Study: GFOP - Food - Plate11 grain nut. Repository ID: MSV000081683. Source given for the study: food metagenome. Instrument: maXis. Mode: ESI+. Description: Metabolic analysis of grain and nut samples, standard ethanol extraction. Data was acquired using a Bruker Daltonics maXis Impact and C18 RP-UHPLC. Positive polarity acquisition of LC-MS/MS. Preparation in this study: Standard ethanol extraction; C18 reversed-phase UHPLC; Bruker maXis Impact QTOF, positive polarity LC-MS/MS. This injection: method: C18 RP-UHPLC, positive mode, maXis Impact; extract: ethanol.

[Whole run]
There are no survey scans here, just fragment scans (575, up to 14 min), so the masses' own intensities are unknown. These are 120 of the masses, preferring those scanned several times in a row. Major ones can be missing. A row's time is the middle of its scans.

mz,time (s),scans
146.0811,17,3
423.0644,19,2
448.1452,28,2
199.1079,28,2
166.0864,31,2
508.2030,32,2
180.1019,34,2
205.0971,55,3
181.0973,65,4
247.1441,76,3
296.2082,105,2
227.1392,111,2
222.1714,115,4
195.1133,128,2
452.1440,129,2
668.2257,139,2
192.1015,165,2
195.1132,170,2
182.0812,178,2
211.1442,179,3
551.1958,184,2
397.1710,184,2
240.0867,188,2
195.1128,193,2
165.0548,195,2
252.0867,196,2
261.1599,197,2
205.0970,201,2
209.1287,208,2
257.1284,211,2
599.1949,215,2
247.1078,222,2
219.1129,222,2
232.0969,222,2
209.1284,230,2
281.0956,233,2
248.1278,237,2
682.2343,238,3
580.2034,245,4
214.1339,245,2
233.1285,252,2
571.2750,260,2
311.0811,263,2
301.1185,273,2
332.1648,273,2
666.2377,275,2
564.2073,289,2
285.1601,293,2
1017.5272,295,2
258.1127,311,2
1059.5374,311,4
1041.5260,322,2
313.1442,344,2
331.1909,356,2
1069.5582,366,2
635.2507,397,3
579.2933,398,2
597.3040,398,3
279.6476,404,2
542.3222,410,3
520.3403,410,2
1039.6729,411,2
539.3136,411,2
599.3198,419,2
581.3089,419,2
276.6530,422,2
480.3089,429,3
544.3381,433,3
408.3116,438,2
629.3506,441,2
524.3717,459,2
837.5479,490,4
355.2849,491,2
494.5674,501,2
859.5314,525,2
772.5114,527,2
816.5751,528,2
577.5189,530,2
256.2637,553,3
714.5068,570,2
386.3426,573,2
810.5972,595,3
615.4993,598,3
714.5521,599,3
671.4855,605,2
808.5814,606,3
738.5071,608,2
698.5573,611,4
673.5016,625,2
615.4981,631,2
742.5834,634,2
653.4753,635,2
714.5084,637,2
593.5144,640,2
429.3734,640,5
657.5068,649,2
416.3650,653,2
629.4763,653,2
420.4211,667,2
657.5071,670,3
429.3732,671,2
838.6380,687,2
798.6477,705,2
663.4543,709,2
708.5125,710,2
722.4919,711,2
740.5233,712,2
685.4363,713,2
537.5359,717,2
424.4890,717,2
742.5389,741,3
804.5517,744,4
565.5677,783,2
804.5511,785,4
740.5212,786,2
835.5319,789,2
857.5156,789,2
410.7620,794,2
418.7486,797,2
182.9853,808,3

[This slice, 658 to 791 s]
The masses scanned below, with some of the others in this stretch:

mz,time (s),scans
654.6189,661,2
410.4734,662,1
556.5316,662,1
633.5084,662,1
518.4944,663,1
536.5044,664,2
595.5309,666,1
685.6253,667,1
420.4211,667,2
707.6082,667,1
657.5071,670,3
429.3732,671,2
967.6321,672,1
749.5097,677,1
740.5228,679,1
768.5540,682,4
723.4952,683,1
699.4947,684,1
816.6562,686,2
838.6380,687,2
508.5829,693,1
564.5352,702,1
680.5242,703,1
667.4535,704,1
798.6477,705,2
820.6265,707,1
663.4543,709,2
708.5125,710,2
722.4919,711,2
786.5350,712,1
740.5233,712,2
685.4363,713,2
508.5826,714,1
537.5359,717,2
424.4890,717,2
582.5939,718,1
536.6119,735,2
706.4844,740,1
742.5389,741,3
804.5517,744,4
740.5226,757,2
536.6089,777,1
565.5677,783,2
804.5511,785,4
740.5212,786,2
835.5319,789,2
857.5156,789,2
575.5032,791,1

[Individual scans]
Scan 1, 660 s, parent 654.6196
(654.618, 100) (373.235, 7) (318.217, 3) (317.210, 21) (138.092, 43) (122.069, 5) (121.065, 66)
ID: Tentative composition C44H80NO2+.
Peak assignments: 121.065: C8H9O+; 138.092: C8H12NO+; 654.618: C44H80NO2+ (precursor)

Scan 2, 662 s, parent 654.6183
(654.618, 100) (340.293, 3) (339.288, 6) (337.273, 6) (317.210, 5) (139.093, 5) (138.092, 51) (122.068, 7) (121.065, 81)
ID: Tentative composition C44H80NO2+.
Peak assignments: 121.065: C8H9O+; 138.092: C8H12NO+; 654.618: C44H80NO2+ (precursor)

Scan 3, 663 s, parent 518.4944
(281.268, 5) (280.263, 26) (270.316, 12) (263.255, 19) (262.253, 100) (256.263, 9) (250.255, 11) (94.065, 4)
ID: Ion C34H64NO2+, likely [M+H-H2O]+ of C34H65NO3; structure open.
Peak assignments: 94.065: C6H8N+; 262.253: C18H32N+; 270.316: C18H40N+; 280.263: C18H34NO+

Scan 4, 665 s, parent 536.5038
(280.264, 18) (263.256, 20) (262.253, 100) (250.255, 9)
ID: Elutes with scan 3, and together they fit one molecule, C34H65NO3, as [M+H-H2O]+ there and [M+H]+ here. Tentatively the lipid Cer 34:2;O2 (C34H65NO3, [M+H]+).
Peak assignments: 262.253: C18H32N+; 280.264: C18H34NO+

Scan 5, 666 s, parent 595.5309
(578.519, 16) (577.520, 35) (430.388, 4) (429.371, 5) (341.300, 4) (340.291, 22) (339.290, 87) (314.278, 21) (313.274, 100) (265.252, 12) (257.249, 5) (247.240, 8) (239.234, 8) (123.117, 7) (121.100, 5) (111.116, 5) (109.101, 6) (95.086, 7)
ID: Tentative composition C37H71O5+.
Peak assignments: 95.086: C7H11+; 109.101: C8H13+; 111.116: C8H15+; 123.117: C9H15+; 313.274: C19H37O3+; 339.290: C21H39O3+; 577.520: C37H69O4+

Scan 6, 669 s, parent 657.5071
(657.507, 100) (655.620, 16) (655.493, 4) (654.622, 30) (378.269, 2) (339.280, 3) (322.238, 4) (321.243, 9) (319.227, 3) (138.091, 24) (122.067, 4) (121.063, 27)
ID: The ion is C39H70NaO6+. A better scan would help confirm this.

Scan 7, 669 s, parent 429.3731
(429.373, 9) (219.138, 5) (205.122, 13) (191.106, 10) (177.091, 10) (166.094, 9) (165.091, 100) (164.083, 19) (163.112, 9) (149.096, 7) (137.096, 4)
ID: The ion is C29H49O2+. Likely class: Prenol lipids.
Peak assignments: 137.096: C9H13O+; 149.096: C10H13O+; 163.112: C11H15O+; 164.083: C10H12O2+•; 165.091: C10H13O2+; 177.091: C11H13O2+; 191.106: C12H15O2+; 205.122: C13H17O2+; 219.138: C14H19O2+; 429.373: C29H49O2+ (precursor)

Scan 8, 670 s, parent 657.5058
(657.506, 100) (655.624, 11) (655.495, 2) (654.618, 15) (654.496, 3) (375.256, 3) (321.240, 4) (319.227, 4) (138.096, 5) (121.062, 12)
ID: The ion is C39H70NaO6+. A better scan would help confirm this.

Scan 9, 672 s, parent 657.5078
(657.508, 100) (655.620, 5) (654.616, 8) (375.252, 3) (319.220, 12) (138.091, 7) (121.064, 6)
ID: The ion is C39H70NaO6+. A better scan would help confirm this.

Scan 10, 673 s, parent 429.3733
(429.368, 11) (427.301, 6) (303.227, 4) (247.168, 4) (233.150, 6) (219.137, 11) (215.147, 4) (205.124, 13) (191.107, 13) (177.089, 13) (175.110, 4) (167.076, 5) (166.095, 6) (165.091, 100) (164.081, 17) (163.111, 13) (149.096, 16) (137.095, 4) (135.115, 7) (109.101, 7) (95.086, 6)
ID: The ion is C29H49O2+. A better scan would help confirm this.
Peak assignments: 95.086: C7H11+; 109.101: C8H13+; 149.096: C10H13O+; 163.111: C11H15O+; 165.091: C10H13O2+; 191.107: C12H15O2+; 205.124: C13H17O2+

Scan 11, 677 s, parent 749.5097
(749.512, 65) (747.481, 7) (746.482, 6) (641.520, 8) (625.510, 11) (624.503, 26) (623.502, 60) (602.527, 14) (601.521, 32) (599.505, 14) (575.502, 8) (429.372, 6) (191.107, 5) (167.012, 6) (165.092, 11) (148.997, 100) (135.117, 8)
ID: Ion C41H75NaO8P+, likely [M+Na]+ of C41H75O8P; structure open.
Peak assignments: 135.117: C10H15+; 148.997: C2H7NaO4P+; 165.092: C10H13O2+; 191.107: C12H15O2+; 575.502: C35H68NaO4+; 599.505: C39H67O4+; 601.521: C39H69O4+; 749.512: C41H75NaO8P+ (precursor)

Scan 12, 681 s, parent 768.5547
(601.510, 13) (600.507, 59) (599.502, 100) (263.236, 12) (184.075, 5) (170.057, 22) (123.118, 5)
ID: Tentatively CCCCCC=CCC=CCCCCCCCC(=O)OCC(COP(=O)(O)OCCN(C)C)OC(=O)CCCCCCCC=CCC=CCCCCC or a related isomer (C43H78NO8P, [M+H]+). Likely class: Glycerophospholipids.
Peak assignments: 123.118: C9H15+; 170.057: C4H13NO4P+; 184.075: C12H10NO+; 599.502: C39H67O4+

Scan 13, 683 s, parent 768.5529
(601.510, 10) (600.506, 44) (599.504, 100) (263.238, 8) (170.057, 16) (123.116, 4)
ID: Tentatively CCCCCC=CCC=CCCCCCCCC(=O)OCC(COP(=O)(O)OCCN(C)C)OC(=O)CCCCCCCC=CCC=CCCCCC or a related isomer (C43H78NO8P, [M+H]+). Likely class: Glycerophospholipids.
Peak assignments: 170.057: C4H13NO4P+; 263.238: C18H31O+; 599.504: C39H67O4+

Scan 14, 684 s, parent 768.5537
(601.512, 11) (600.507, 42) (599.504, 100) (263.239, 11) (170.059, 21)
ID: Tentatively CCCCCC=CCC=CCCCCCCCC(=O)OCC(COP(=O)(O)OCCN(C)C)OC(=O)CCCCCCCC=CCC=CCCCCC or a related isomer (C43H78NO8P, [M+H]+). Likely class: Glycerophospholipids.
Peak assignments: 170.059: C4H13NO4P+; 599.504: C39H67O4+

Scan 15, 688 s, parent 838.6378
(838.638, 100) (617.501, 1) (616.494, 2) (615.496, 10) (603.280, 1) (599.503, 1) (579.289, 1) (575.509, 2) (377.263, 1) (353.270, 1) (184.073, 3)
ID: Tentatively the lipid HexCer 40:1;O4 (C46H89NO10, [M+Na]+). Another ion of the same compound would help confirm this.
Peak assignments: 353.270: C21H37O4+; 599.503: C37H68NaO4+; 615.496: C37H68NaO5+; 616.494: C36H67NNaO5+; 838.638: C46H89NNaO10+ (precursor)

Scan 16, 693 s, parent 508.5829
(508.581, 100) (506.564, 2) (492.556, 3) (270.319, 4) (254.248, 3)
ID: Tentative composition C35H74N+.

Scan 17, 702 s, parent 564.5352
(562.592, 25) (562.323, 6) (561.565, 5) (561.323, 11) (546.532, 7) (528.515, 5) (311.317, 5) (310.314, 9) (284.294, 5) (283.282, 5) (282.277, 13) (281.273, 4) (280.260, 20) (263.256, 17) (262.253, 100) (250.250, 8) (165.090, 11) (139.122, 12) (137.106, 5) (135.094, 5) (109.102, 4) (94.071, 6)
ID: The ion is C36H70NO3+. A better scan would help confirm this.

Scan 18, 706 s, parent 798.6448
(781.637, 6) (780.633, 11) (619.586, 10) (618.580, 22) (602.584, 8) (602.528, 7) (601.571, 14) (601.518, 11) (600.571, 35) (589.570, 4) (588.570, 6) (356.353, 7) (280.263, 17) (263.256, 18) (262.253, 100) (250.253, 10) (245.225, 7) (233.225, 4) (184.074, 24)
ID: Tentatively the lipid HexCer 40:2;O3 (C46H87NO9, [M+H]+).
Peak assignments: 250.253: C17H32N+; 262.253: C18H32N+; 280.263: C18H34NO+; 356.353: C22H46NO2+; 588.570: C39H74NO2+; 589.570: C43H73+; 600.571: C40H74NO2+; 601.571: C44H73+

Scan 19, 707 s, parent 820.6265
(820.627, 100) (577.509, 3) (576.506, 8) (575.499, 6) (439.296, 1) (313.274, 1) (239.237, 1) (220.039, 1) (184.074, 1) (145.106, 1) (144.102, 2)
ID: Comes out with scan 18, and together they fit one molecule, C46H87NO9, as [M+H]+ there and [M+Na]+ here. The ion is then C46H87NNaO9+.

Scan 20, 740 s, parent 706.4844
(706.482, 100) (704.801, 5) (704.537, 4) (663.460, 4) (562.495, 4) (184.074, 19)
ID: ether phosphatidylcholine; PC O-32:7; C40H68NO7P; [M+H]+.
Peak assignments: 184.074: C5H15NO4P+; 562.495: C36H66O4+•; 706.482: C40H69NO7P+ (precursor)

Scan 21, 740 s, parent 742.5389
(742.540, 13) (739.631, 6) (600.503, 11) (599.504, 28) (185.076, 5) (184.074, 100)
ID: The ion is C41H77NO8P+. Likely class: Glycerophospholipids.
Peak assignments: 184.074: C5H15NO4P+; 599.504: C39H67O4+; 742.540: C41H77NO8P+ (precursor)

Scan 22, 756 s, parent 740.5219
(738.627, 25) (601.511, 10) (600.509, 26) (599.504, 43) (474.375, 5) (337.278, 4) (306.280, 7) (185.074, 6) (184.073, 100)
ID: The ion is C41H75NO8P+. Likely class: Glycerophospholipids.
Peak assignments: 184.073: C5H15NO4P+; 306.280: C20H36NO+; 599.504: C39H67O4+

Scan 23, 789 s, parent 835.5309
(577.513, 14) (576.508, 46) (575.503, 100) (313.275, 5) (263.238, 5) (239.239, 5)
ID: Ion C43H80O13P+, likely [M+H]+ of C43H79O13P; structure open. Likely class: Glycerophospholipids.
Peak assignments: 263.238: C18H31O+; 313.275: C19H37O3+; 575.503: C37H67O4+

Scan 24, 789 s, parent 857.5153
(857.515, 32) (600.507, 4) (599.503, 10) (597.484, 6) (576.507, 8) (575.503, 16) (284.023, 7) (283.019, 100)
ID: Elutes with scan 23, and together they fit one molecule, C43H79O13P, as [M+H]+ there and [M+Na]+ here. So this ion is probably C43H79NaO13P+.
Peak assignments: 283.019: C6H13NaO9P+; 857.515: C43H79NaO13P+ (precursor)

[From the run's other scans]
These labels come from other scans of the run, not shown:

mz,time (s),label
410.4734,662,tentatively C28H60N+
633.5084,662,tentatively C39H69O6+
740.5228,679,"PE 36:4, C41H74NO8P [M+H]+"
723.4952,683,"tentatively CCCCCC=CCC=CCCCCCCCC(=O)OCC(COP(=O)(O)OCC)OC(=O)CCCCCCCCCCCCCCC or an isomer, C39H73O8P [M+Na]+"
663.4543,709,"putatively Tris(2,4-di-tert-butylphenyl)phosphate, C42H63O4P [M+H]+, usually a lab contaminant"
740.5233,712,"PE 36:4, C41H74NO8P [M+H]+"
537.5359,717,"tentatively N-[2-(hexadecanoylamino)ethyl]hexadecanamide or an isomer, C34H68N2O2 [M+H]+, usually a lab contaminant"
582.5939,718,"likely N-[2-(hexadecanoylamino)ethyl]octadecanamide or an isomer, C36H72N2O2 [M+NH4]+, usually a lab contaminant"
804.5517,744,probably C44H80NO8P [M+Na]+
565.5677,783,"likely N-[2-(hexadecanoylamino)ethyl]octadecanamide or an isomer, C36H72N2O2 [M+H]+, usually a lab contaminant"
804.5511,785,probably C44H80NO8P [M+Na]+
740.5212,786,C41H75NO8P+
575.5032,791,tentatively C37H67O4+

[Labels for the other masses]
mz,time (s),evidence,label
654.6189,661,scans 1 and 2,tentatively C44H80NO2+
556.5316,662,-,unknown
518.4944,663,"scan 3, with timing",probably [M+H-H2O]+ of the molecule that gives 536.5044 (tentatively Cer 34:2;O2)
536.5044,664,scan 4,"tentatively Cer 34:2;O2, C34H65NO3 [M+H]+"
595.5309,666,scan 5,tentatively C37H71O5+
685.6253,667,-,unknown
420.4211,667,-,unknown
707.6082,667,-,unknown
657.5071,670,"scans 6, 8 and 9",probably C39H70NaO6+
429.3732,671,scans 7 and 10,C29H49O2+
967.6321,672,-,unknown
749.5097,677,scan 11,probably C41H75O8P [M+Na]+
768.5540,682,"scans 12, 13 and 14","tentatively CCCCCC=CCC=CCCCCCCCC(=O)OCC(COP(=O)(O)OCCN(C)C)OC(=O)CCCCCCCC=CCC=CCCCCC or an isomer, C43H78NO8P [M+H]+"
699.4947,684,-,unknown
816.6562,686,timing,probably [M+H]+ of the molecule that gives 838.6380 (tentatively HexCer 40:1;O4)
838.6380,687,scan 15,"tentatively HexCer 40:1;O4, C46H89NO10 [M+Na]+"
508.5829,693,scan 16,tentatively C35H74N+
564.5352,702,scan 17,probably C36H70NO3+
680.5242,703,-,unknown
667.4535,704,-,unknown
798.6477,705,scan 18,"tentatively HexCer 40:2;O3, C46H87NO9 [M+H]+"
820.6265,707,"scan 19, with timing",probably [M+Na]+ of the molecule that gives 798.6477 (tentatively HexCer 40:2;O3)
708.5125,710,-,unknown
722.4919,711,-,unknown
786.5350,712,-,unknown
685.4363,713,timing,"probably [M+Na]+ of the molecule that gives 663.4543 (putatively Tris(2,4-di-tert-butylphenyl)phosphate), usually a lab contaminant"
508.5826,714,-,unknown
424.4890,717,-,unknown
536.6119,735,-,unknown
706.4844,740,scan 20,"PC O-32:7, C40H68NO7P [M+H]+"
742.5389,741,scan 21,C41H77NO8P+
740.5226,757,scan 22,C41H75NO8P+
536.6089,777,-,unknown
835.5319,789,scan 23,probably C43H79O13P [M+H]+
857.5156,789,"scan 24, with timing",probably [M+Na]+ of the molecule that gives 835.5319 (C43H79O13P)

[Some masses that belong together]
- At 664 s, 2 masses probably come from one molecule, tentatively Cer 34:2;O2 (C34H65NO3): 536.5044 [M+H]+ and 518.4944 [M+H-H2O]+.
- At 687 s, 2 masses probably come from one molecule, tentatively HexCer 40:1;O4 (C46H89NO10): 838.6380 [M+Na]+ and 816.6562 [M+H]+.
- At 705 s, 2 masses probably come from one molecule, tentatively HexCer 40:2;O3 (C46H87NO9): 798.6477 [M+H]+ and 820.6265 [M+Na]+.
- At 709 s, 2 masses probably come from one molecule, putatively Tris(2,4-di-tert-butylphenyl)phosphate (C42H63O4P), usually a lab contaminant: 663.4543 [M+H]+ and 685.4363 [M+Na]+.
- At 789 s, 2 masses probably come from one molecule, C43H79O13P: 835.5319 [M+H]+ and 857.5156 [M+Na]+.